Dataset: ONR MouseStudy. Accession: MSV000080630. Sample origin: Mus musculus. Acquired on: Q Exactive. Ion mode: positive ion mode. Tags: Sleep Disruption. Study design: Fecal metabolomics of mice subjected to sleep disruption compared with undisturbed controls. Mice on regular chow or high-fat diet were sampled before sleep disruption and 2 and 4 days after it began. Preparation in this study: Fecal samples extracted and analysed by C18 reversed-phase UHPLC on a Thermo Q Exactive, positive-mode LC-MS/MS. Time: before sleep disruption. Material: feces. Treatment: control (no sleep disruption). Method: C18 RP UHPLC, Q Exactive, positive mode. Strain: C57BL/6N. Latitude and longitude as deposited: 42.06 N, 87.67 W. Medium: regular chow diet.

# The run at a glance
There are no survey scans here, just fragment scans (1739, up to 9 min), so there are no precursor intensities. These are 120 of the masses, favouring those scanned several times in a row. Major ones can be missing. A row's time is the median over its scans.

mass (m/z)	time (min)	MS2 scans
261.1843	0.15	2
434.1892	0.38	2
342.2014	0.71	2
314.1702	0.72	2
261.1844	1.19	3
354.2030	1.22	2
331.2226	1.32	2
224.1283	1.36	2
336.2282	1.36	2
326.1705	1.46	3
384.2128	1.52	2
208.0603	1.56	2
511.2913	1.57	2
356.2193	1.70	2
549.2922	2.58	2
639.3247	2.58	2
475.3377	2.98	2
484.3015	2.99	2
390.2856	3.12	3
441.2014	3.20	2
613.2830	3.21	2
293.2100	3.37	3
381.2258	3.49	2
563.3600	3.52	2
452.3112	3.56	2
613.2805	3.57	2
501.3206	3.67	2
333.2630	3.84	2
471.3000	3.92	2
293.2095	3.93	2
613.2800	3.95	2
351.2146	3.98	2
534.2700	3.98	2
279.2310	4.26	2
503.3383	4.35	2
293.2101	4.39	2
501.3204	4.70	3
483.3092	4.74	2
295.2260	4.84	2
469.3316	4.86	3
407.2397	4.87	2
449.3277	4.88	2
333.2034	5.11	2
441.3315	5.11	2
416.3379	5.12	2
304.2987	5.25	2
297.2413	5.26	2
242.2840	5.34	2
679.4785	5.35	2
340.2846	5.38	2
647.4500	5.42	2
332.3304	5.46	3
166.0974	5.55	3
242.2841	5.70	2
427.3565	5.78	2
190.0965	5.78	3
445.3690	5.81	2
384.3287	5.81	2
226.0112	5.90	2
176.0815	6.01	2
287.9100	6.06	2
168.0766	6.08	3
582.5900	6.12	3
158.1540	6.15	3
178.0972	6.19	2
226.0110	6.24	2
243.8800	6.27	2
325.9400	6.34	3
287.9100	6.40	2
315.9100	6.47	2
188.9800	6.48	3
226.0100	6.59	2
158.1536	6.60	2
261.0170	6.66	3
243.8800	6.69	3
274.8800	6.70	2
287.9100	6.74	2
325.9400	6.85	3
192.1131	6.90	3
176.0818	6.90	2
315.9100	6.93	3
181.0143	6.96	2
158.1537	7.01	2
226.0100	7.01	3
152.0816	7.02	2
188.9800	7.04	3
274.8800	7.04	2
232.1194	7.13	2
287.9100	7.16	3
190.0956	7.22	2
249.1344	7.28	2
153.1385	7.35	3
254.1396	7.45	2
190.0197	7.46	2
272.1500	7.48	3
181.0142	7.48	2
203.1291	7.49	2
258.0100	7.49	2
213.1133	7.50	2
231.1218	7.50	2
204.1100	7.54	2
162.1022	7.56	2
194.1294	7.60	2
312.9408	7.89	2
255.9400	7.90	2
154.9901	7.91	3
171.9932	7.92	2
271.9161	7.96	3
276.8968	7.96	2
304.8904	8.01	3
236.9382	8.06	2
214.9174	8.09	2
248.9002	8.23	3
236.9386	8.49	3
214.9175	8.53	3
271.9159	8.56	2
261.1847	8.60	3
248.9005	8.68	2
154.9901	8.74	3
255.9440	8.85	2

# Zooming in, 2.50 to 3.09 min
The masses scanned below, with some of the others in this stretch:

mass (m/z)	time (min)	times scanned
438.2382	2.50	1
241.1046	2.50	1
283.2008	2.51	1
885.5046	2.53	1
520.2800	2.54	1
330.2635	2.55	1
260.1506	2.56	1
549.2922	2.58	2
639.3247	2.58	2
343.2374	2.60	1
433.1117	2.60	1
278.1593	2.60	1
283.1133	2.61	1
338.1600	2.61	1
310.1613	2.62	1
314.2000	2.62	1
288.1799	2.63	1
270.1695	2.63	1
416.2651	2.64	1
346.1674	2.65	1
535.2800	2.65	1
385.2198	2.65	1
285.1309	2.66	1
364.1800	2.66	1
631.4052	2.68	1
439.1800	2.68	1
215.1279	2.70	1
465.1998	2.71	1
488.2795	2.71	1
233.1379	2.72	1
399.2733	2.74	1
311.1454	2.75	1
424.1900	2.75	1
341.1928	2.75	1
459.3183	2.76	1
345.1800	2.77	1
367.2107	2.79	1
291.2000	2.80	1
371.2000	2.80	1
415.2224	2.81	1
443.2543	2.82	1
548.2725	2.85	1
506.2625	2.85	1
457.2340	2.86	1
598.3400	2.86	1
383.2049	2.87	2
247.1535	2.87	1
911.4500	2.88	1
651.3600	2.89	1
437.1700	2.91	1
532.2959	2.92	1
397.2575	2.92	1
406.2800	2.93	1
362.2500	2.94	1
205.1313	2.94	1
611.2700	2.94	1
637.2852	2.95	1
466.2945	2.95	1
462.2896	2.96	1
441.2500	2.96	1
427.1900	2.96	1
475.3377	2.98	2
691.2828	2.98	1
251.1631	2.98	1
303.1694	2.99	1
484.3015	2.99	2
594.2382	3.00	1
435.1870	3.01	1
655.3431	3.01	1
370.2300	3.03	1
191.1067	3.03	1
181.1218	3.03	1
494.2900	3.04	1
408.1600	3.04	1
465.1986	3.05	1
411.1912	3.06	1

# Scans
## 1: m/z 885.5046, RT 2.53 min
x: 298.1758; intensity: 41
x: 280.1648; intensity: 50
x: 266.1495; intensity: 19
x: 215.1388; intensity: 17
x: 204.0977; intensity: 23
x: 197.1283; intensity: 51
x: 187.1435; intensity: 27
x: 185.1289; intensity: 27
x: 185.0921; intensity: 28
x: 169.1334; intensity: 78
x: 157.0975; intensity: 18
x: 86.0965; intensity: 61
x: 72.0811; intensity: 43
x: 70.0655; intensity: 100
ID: Best ion formula, uncertain: C39H69N10O13+. Another ion of the same compound would help confirm this.

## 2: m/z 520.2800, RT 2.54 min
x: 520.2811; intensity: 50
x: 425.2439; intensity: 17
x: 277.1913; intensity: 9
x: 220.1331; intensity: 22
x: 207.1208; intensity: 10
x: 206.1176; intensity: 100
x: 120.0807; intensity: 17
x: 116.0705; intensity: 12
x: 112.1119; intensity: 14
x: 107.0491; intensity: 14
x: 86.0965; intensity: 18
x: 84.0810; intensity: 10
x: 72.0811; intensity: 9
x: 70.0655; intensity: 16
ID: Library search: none. No formula scored well. Small ions: 120.0807 C8H10N+, 116.0705 C5H10NO2+, 112.1119 C7H14N+, 86.0965 C5H12N+, 70.0655 C4H8N+. Possible markers: 120.0807 (phenylalanine immonium), 86.0965 (leucine or isoleucine immonium), 70.0655 (proline immonium).

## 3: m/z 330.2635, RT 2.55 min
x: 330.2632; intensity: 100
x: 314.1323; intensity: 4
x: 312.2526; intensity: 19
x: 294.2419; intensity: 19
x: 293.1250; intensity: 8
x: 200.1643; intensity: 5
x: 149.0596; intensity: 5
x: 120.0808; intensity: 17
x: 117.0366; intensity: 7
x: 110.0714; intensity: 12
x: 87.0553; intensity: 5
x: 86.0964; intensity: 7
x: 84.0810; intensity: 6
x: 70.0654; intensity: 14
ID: Likely formula C18H35NO4 ([M+H]+, ion C18H36NO4+).
Chance of each structure for C18H35NO4 [M+H]+: CC1NC(CCCCCCCCCC(O)CC(=O)O)CCC1O: 0.07; CC(O)C1CCC(CCCCCCCCCC(O)CC(=O)O)N1: 0.04; none of these: 0.89

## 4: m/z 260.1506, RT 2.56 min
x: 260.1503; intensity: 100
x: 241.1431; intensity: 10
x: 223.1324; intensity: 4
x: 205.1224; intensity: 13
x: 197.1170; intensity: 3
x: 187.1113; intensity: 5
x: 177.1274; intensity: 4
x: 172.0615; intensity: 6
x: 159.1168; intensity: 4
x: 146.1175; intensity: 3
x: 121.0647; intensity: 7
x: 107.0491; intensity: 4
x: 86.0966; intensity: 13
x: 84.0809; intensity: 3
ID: Best ion formula, uncertain: C12H22NO5+. A better scan would help confirm this.

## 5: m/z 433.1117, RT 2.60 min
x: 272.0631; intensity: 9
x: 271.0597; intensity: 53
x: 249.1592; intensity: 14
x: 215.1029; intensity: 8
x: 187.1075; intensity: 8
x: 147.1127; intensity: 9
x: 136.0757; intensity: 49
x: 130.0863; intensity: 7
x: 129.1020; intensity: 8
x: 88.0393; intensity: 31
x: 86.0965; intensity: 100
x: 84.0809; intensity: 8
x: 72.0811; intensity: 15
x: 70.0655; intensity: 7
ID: Best ion formula, uncertain: C17H22KN4O7+.

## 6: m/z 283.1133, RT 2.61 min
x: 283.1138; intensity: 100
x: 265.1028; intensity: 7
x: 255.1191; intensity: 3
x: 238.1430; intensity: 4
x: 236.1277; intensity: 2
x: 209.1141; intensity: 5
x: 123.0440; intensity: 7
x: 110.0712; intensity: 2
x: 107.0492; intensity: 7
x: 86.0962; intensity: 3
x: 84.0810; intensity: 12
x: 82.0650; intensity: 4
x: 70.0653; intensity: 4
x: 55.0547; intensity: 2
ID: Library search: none. No formula scored well. Precursor loses H2O to 265.1028, CO to 255.1191, C2H2O3 to 209.1141. Small ions: 84.0810 C5H10N+, 82.0650 C5H8N+, 70.0653 C4H8N+, 55.0547 C4H7+. Possible markers: 84.0810 (lysine or pipecolate immonium), 70.0653 (proline immonium).

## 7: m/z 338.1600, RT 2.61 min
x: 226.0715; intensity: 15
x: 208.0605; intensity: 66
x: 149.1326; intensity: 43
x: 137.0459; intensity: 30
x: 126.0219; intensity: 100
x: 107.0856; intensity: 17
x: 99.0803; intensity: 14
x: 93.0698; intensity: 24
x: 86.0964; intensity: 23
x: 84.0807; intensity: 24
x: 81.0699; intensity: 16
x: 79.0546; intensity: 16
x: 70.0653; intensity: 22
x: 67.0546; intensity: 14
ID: Best ion formula, uncertain: C17H24NO6+. The call may need more than this one scan.

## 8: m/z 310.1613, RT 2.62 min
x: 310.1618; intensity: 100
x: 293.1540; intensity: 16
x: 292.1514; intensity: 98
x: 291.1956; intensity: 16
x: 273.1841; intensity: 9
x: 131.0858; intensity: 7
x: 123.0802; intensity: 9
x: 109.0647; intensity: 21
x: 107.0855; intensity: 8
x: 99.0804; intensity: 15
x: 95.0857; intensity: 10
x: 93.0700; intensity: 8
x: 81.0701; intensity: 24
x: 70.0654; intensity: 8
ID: Likely formula C14H25NO5 ([M+Na]+, ion C14H25NNaO5+). Another ion of the same compound would help confirm this.

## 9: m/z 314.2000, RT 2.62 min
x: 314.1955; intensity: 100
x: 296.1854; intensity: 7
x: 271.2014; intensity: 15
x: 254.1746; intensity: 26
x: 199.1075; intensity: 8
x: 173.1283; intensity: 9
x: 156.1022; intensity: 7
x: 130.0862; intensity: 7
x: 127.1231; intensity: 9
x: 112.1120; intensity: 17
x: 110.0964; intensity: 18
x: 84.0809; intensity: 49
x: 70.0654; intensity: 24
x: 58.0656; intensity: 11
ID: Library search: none. No formula scored well. Small ions: 112.1120 C7H14N+, 110.0964 C7H12N+, 84.0809 C5H10N+, 70.0654 C4H8N+, 58.0656 C3H8N+. Possible markers: 84.0809 (lysine or pipecolate immonium), 70.0654 (proline immonium).

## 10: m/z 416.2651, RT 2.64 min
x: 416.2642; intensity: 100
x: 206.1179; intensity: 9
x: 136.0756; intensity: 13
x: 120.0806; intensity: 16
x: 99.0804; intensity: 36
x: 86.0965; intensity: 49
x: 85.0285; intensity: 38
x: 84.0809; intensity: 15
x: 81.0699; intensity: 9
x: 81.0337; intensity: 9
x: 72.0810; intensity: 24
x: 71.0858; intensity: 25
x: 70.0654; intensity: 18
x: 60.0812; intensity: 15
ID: Tentatively the lipid CAR 14:2;O3 (C21H37NO7, [M+H]+). A better scan would help confirm this.

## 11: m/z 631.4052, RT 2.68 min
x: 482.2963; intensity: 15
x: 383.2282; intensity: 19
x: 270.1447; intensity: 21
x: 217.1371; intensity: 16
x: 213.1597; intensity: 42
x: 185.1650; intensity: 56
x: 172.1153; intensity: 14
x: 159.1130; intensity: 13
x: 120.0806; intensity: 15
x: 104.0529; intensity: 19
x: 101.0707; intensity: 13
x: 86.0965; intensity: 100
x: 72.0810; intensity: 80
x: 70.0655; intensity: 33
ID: Likely formula C29H54N6O9 ([M+H]+, ion C29H55N6O9+). A better scan would help confirm this.

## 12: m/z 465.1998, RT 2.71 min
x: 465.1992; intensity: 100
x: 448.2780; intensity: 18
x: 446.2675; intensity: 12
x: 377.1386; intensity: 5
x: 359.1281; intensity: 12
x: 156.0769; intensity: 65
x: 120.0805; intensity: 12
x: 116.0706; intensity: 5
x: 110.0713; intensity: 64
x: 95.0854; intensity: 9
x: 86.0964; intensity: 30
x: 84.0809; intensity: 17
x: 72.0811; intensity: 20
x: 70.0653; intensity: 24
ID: Best ion formula, uncertain: C21H29N4O8+. The call may need more than this one scan.

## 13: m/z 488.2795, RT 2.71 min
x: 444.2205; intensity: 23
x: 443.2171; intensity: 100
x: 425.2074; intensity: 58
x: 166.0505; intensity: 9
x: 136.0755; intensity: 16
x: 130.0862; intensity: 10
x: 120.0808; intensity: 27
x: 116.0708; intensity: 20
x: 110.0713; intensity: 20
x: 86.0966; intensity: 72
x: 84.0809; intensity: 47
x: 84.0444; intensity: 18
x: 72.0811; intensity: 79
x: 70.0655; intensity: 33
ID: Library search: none. No formula scored well. Small ions: 120.0808 C8H10N+, 86.0966 C5H12N+, 84.0809 C5H10N+, 72.0811 C4H10N+, 70.0655 C4H8N+. Possible markers: 120.0808 (phenylalanine immonium), 86.0966 (leucine or isoleucine immonium), 84.0809 (lysine or pipecolate immonium).

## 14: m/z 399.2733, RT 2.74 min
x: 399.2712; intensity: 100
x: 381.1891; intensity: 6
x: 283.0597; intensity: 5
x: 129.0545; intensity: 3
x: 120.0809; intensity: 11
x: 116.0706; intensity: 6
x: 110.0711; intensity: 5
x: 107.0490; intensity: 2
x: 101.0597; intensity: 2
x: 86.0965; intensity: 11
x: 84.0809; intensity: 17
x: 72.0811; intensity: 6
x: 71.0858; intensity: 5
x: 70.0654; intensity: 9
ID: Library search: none. No formula scored well. Small ions: 120.0809 C8H10N+, 86.0965 C5H12N+, 84.0809 C5H10N+, 72.0811 C4H10N+, 70.0654 C4H8N+. Possible markers: 120.0809 (phenylalanine immonium), 86.0965 (leucine or isoleucine immonium), 84.0809 (lysine or pipecolate immonium).

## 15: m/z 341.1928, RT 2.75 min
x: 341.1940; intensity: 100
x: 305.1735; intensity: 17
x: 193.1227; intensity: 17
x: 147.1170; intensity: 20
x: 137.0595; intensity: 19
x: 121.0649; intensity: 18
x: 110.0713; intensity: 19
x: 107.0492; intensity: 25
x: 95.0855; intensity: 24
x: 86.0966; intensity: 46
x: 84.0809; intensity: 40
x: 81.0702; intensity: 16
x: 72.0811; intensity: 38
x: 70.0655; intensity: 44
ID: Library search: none. Formula candidates: C13H29N2O8+, score 0.10. Precursor loses 2 H2O to 305.1735. Small ions: 95.0855 C7H11+, 86.0966 C5H12N+, 84.0809 C5H10N+, 72.0811 C4H10N+, 70.0655 C4H8N+. Possible markers: 86.0966 (leucine or isoleucine immonium), 84.0809 (lysine or pipecolate immonium), 70.0655 (proline immonium).

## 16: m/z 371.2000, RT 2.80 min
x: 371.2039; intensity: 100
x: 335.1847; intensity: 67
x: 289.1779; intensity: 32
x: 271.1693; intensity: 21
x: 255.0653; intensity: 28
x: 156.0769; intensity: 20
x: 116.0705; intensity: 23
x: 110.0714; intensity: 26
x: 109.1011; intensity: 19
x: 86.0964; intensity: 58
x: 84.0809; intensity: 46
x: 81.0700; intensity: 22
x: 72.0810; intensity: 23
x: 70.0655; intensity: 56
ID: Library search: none. No formula scored well. Small ions: 116.0705 C5H10NO2+, 86.0964 C5H12N+, 84.0809 C5H10N+, 72.0810 C4H10N+, 70.0655 C4H8N+. Possible markers: 86.0964 (leucine or isoleucine immonium), 84.0809 (lysine or pipecolate immonium), 70.0655 (proline immonium).

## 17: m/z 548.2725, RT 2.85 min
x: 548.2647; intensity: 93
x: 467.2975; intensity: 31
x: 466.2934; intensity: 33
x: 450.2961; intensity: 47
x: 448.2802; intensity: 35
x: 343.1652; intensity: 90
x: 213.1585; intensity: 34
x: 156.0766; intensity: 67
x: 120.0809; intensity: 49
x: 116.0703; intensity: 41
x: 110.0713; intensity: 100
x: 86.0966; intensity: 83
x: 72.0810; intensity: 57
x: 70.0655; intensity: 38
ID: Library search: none. No formula scored well. Precursor loses H3PO4 to 450.2961. Small ions: 120.0809 C8H10N+, 116.0703 C5H10NO2+, 86.0966 C5H12N+, 72.0810 C4H10N+, 70.0655 C4H8N+. Possible markers: 120.0809 (phenylalanine immonium), 86.0966 (leucine or isoleucine immonium), 70.0655 (proline immonium).

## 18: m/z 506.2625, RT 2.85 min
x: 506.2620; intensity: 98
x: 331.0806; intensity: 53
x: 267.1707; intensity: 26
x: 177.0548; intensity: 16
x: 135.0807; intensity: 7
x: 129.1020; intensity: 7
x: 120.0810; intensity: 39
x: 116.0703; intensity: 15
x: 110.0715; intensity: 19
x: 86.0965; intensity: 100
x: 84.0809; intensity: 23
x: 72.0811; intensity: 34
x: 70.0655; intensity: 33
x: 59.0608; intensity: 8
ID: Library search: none. No formula scored well. Small ions: 120.0810 C8H10N+, 86.0965 C5H12N+, 84.0809 C5H10N+, 72.0811 C4H10N+, 70.0655 C4H8N+. Possible markers: 120.0810 (phenylalanine immonium), 86.0965 (leucine or isoleucine immonium), 84.0809 (lysine or pipecolate immonium).

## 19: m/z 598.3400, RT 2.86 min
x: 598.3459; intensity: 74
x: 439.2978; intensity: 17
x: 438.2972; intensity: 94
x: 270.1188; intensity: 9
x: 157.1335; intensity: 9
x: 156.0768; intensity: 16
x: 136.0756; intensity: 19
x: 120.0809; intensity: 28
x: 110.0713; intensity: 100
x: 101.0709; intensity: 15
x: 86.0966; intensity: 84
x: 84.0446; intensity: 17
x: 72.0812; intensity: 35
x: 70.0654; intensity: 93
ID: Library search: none. No formula scored well. Small ions: 120.0809 C8H10N+, 86.0966 C5H12N+, 84.0446 C4H6NO+, 72.0812 C4H10N+, 70.0654 C4H8N+. Possible markers: 120.0809 (phenylalanine immonium), 86.0966 (leucine or isoleucine immonium), 84.0446 (glutamate or glutamine fragment).

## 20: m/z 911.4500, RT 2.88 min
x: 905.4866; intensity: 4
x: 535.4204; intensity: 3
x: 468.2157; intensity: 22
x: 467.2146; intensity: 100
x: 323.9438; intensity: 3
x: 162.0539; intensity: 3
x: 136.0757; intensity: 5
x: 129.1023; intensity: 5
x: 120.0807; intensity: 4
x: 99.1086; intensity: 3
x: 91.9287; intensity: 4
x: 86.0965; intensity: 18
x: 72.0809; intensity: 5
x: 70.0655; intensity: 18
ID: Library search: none. No formula scored well. Small ions: 86.0965 C5H12N+, 70.0655 C4H8N+. Possible markers: 86.0965 (leucine or isoleucine immonium), 70.0655 (proline immonium).

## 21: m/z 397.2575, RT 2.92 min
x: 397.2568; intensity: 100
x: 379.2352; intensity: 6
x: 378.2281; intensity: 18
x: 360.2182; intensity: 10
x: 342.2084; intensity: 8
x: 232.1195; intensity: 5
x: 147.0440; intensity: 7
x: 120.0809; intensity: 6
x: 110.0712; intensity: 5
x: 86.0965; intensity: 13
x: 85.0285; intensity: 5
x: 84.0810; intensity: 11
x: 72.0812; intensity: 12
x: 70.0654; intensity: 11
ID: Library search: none. No formula scored well. Small ions: 120.0809 C8H10N+, 86.0965 C5H12N+, 84.0810 C5H10N+, 72.0812 C4H10N+, 70.0654 C4H8N+. Possible markers: 120.0809 (phenylalanine immonium), 86.0965 (leucine or isoleucine immonium), 84.0810 (lysine or pipecolate immonium).

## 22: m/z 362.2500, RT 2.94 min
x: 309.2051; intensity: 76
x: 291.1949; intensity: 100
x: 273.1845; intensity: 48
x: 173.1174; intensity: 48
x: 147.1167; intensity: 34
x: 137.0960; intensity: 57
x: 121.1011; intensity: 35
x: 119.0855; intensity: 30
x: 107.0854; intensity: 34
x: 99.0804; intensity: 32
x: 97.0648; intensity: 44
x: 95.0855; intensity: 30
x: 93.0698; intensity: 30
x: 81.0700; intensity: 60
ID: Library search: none. No formula scored well. Small ions: 147.1167 C11H15+, 121.1011 C9H13+, 107.0854 C8H11+, 93.0698 C7H9+, 81.0700 C6H9+.

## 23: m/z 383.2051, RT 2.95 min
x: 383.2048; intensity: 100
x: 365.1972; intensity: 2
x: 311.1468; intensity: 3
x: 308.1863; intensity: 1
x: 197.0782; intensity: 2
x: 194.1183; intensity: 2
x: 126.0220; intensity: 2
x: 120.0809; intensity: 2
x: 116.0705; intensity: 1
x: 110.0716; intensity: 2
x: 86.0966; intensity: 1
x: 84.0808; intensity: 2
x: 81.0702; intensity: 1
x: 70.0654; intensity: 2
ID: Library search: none. Formula candidates: C14H32N4O6P+, score 0.33. Small ions: 120.0809 C8H10N+, 86.0966 C5H12N+, 84.0808 C5H10N+, 81.0702 C6H9+, 70.0654 C4H8N+. Possible markers: 120.0809 (phenylalanine immonium), 86.0966 (leucine or isoleucine immonium), 84.0808 (lysine or pipecolate immonium).

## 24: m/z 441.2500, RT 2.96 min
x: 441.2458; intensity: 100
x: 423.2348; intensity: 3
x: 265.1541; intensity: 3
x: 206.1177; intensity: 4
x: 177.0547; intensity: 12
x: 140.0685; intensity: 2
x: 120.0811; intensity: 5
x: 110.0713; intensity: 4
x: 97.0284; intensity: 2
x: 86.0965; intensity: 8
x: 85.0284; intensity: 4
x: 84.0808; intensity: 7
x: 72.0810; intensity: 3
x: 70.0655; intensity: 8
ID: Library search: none. Formula candidates: C24H33N4O4+, score 0.12. Small ions: 120.0811 C8H10N+, 86.0965 C5H12N+, 85.0284 C4H5O2+, 84.0808 C5H10N+, 70.0655 C4H8N+. Possible markers: 120.0811 (phenylalanine immonium), 86.0965 (leucine or isoleucine immonium), 84.0808 (lysine or pipecolate immonium).

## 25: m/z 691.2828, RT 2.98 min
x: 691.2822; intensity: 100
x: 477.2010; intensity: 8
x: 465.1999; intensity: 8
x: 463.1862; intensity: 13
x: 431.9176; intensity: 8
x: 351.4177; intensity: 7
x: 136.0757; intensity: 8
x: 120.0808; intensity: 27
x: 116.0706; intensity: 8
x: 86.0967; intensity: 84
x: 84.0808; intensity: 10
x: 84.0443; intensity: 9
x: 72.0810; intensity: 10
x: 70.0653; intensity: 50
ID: Best ion formula, uncertain: C35H44N2NaO11+. Another ion of the same compound would help confirm this.

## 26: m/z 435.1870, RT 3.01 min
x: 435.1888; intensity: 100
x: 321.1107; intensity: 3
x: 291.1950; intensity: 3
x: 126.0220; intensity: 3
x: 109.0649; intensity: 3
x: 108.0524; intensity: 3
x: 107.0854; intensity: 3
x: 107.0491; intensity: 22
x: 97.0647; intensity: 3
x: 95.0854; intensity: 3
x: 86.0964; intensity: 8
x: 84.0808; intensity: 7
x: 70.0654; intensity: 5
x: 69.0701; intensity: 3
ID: Likely formula C23H28N2O5 ([M+Na]+, ion C23H28N2NaO5+). Class: Cinnamic acids and derivatives. Another ion of the same compound would help confirm this.

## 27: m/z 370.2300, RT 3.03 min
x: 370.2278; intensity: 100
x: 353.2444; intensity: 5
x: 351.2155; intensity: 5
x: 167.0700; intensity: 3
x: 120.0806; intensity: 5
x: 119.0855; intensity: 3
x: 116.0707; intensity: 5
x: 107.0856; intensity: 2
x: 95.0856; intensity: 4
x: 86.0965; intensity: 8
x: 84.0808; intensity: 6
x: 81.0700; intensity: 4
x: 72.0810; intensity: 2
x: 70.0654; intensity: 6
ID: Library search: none. No formula scored well. Small ions: 120.0806 C8H10N+, 116.0707 C5H10NO2+, 86.0965 C5H12N+, 84.0808 C5H10N+, 70.0654 C4H8N+. Possible markers: 120.0806 (phenylalanine immonium), 86.0965 (leucine or isoleucine immonium), 84.0808 (lysine or pipecolate immonium).

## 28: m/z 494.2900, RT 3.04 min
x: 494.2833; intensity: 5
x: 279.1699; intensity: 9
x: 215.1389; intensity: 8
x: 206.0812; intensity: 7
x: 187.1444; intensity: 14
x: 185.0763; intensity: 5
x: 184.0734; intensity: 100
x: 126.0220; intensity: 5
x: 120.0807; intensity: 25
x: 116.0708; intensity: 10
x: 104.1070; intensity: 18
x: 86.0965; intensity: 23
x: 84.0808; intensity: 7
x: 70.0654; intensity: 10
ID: Likely formula C23H44NO8P ([M+H]+, ion C23H45NO8P+). Class: Glycerophospholipids.

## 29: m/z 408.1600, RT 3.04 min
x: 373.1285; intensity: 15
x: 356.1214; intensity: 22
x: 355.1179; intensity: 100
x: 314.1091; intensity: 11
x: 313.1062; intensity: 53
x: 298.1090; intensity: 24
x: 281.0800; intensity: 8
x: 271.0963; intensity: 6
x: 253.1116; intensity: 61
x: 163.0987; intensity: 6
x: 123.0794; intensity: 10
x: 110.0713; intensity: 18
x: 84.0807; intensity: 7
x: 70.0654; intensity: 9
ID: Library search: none. No formula scored well. Small ions: 84.0807 C5H10N+, 70.0654 C4H8N+.

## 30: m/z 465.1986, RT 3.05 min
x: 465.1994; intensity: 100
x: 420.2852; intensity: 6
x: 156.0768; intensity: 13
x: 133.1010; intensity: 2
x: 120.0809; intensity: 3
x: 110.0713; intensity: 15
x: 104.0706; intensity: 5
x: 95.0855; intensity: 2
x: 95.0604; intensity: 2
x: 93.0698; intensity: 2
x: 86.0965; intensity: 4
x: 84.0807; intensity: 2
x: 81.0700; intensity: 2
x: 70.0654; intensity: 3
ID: Likely formula C24H30N2O6 ([M+Na]+, ion C24H30N2NaO6+). Another ion of the same compound would help confirm this.

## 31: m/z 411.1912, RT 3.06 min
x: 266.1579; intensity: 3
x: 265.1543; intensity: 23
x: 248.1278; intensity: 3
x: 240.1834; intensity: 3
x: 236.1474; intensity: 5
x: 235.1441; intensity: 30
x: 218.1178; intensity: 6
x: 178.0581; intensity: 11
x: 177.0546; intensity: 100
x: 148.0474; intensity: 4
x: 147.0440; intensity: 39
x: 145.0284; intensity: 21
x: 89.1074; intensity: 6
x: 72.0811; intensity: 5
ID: Likely COc1cc(C=CC(=O)NCCCCNC(=O)C=Cc2ccc(O)cc2)ccc1O (C23H26N2O5, [M+H]+). Class: Cinnamic acids and derivatives.
Chance of each structure for C23H26N2O5 [M+H]+: COc1cc(C=CC(=O)NCCCCNC(=O)C=Cc2ccc(O)cc2)ccc1O: 0.71; Coumaroyl feruloylputrescine, COc1cc(C=CC(=O)N(CCCCN)C(=O)C=Cc2ccc(O)cc2)ccc1O: 0.04; none of these: 0.25

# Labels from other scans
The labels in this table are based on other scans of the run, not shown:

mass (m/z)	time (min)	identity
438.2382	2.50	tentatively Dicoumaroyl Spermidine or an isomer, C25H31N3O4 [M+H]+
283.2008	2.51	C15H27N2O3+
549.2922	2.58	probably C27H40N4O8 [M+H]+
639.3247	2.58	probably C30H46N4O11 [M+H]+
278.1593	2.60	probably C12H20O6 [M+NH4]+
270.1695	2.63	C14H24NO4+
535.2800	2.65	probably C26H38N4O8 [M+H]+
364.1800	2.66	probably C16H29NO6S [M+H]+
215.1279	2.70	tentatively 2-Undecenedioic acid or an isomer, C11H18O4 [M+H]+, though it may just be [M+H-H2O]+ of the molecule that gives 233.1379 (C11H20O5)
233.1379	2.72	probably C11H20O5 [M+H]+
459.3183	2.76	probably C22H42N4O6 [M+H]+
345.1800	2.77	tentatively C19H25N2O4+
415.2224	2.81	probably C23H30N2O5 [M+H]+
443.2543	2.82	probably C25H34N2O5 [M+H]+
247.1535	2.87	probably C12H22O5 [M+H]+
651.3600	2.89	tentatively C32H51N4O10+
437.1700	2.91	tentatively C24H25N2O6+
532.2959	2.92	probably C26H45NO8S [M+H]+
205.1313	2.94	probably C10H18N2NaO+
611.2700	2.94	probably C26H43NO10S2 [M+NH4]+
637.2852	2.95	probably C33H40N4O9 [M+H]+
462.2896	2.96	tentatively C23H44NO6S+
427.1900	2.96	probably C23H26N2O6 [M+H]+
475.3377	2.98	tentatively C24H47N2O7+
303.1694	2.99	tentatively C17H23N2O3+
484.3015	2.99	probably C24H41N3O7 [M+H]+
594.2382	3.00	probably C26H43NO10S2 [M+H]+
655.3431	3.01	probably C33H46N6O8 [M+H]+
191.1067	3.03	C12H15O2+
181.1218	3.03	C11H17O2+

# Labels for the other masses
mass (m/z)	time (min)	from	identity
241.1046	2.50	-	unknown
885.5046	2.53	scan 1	tentatively C39H69N10O13+
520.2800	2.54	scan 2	unknown
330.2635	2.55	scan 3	probably C18H35NO4 [M+H]+
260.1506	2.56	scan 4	tentatively C12H22NO5+
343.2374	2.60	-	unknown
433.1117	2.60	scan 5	tentatively C17H22KN4O7+
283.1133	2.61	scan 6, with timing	probably [M+Na]+ of the molecule that gives 278.1593 (C12H20O6)
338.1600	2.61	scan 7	tentatively C17H24NO6+
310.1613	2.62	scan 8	probably C14H25NO5 [M+Na]+
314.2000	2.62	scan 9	unknown
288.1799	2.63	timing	probably [M+H]+ of the molecule that gives 310.1613 (C14H25NO5)
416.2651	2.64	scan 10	tentatively CAR 14:2;O3, C21H37NO7 [M+H]+
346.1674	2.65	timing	probably [M+H-H2O]+ of the molecule that gives 364.1800 (C16H29NO6S)
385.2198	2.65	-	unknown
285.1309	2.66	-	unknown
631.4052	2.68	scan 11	probably C29H54N6O9 [M+H]+
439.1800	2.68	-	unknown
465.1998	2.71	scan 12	tentatively C21H29N4O8+
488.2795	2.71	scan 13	unknown
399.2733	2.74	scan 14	unknown
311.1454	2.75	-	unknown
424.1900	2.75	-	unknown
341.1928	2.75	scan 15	unknown
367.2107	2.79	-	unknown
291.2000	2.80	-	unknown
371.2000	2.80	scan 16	unknown
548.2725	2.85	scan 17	unknown
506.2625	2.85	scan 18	unknown
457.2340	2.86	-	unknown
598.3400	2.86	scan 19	unknown
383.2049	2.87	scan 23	unknown
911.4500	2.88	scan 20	unknown
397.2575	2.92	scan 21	unknown
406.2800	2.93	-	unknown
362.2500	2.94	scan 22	unknown
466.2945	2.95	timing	probably [M+H-H2O]+ of the molecule that gives 484.3015 (C24H41N3O7)
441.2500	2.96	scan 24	unknown
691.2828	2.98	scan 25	tentatively C35H44N2NaO11+
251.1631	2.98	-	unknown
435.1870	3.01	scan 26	probably C23H28N2O5 [M+Na]+
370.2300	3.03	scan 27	unknown
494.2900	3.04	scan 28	probably C23H44NO8P [M+H]+
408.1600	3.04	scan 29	unknown
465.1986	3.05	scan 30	probably C24H30N2O6 [M+Na]+
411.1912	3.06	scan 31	likely COc1cc(C=CC(=O)NCCCCNC(=O)C=Cc2ccc(O)cc2)ccc1O, C23H26N2O5 [M+H]+

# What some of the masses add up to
- At 2.60 min, 2 masses probably come from one molecule, C12H20O6: 278.1593 [M+NH4]+ and 283.1133 [M+Na]+.
- At 2.62 min, 2 masses probably come from one molecule, C14H25NO5: 310.1613 [M+Na]+ and 288.1799 [M+H]+.
- At 2.66 min, 2 masses probably come from one molecule, C16H29NO6S: 364.1800 [M+H]+ and 346.1674 [M+H-H2O]+.
- At 2.99 min, 2 masses probably come from one molecule, C24H41N3O7: 484.3015 [M+H]+ and 466.2945 [M+H-H2O]+.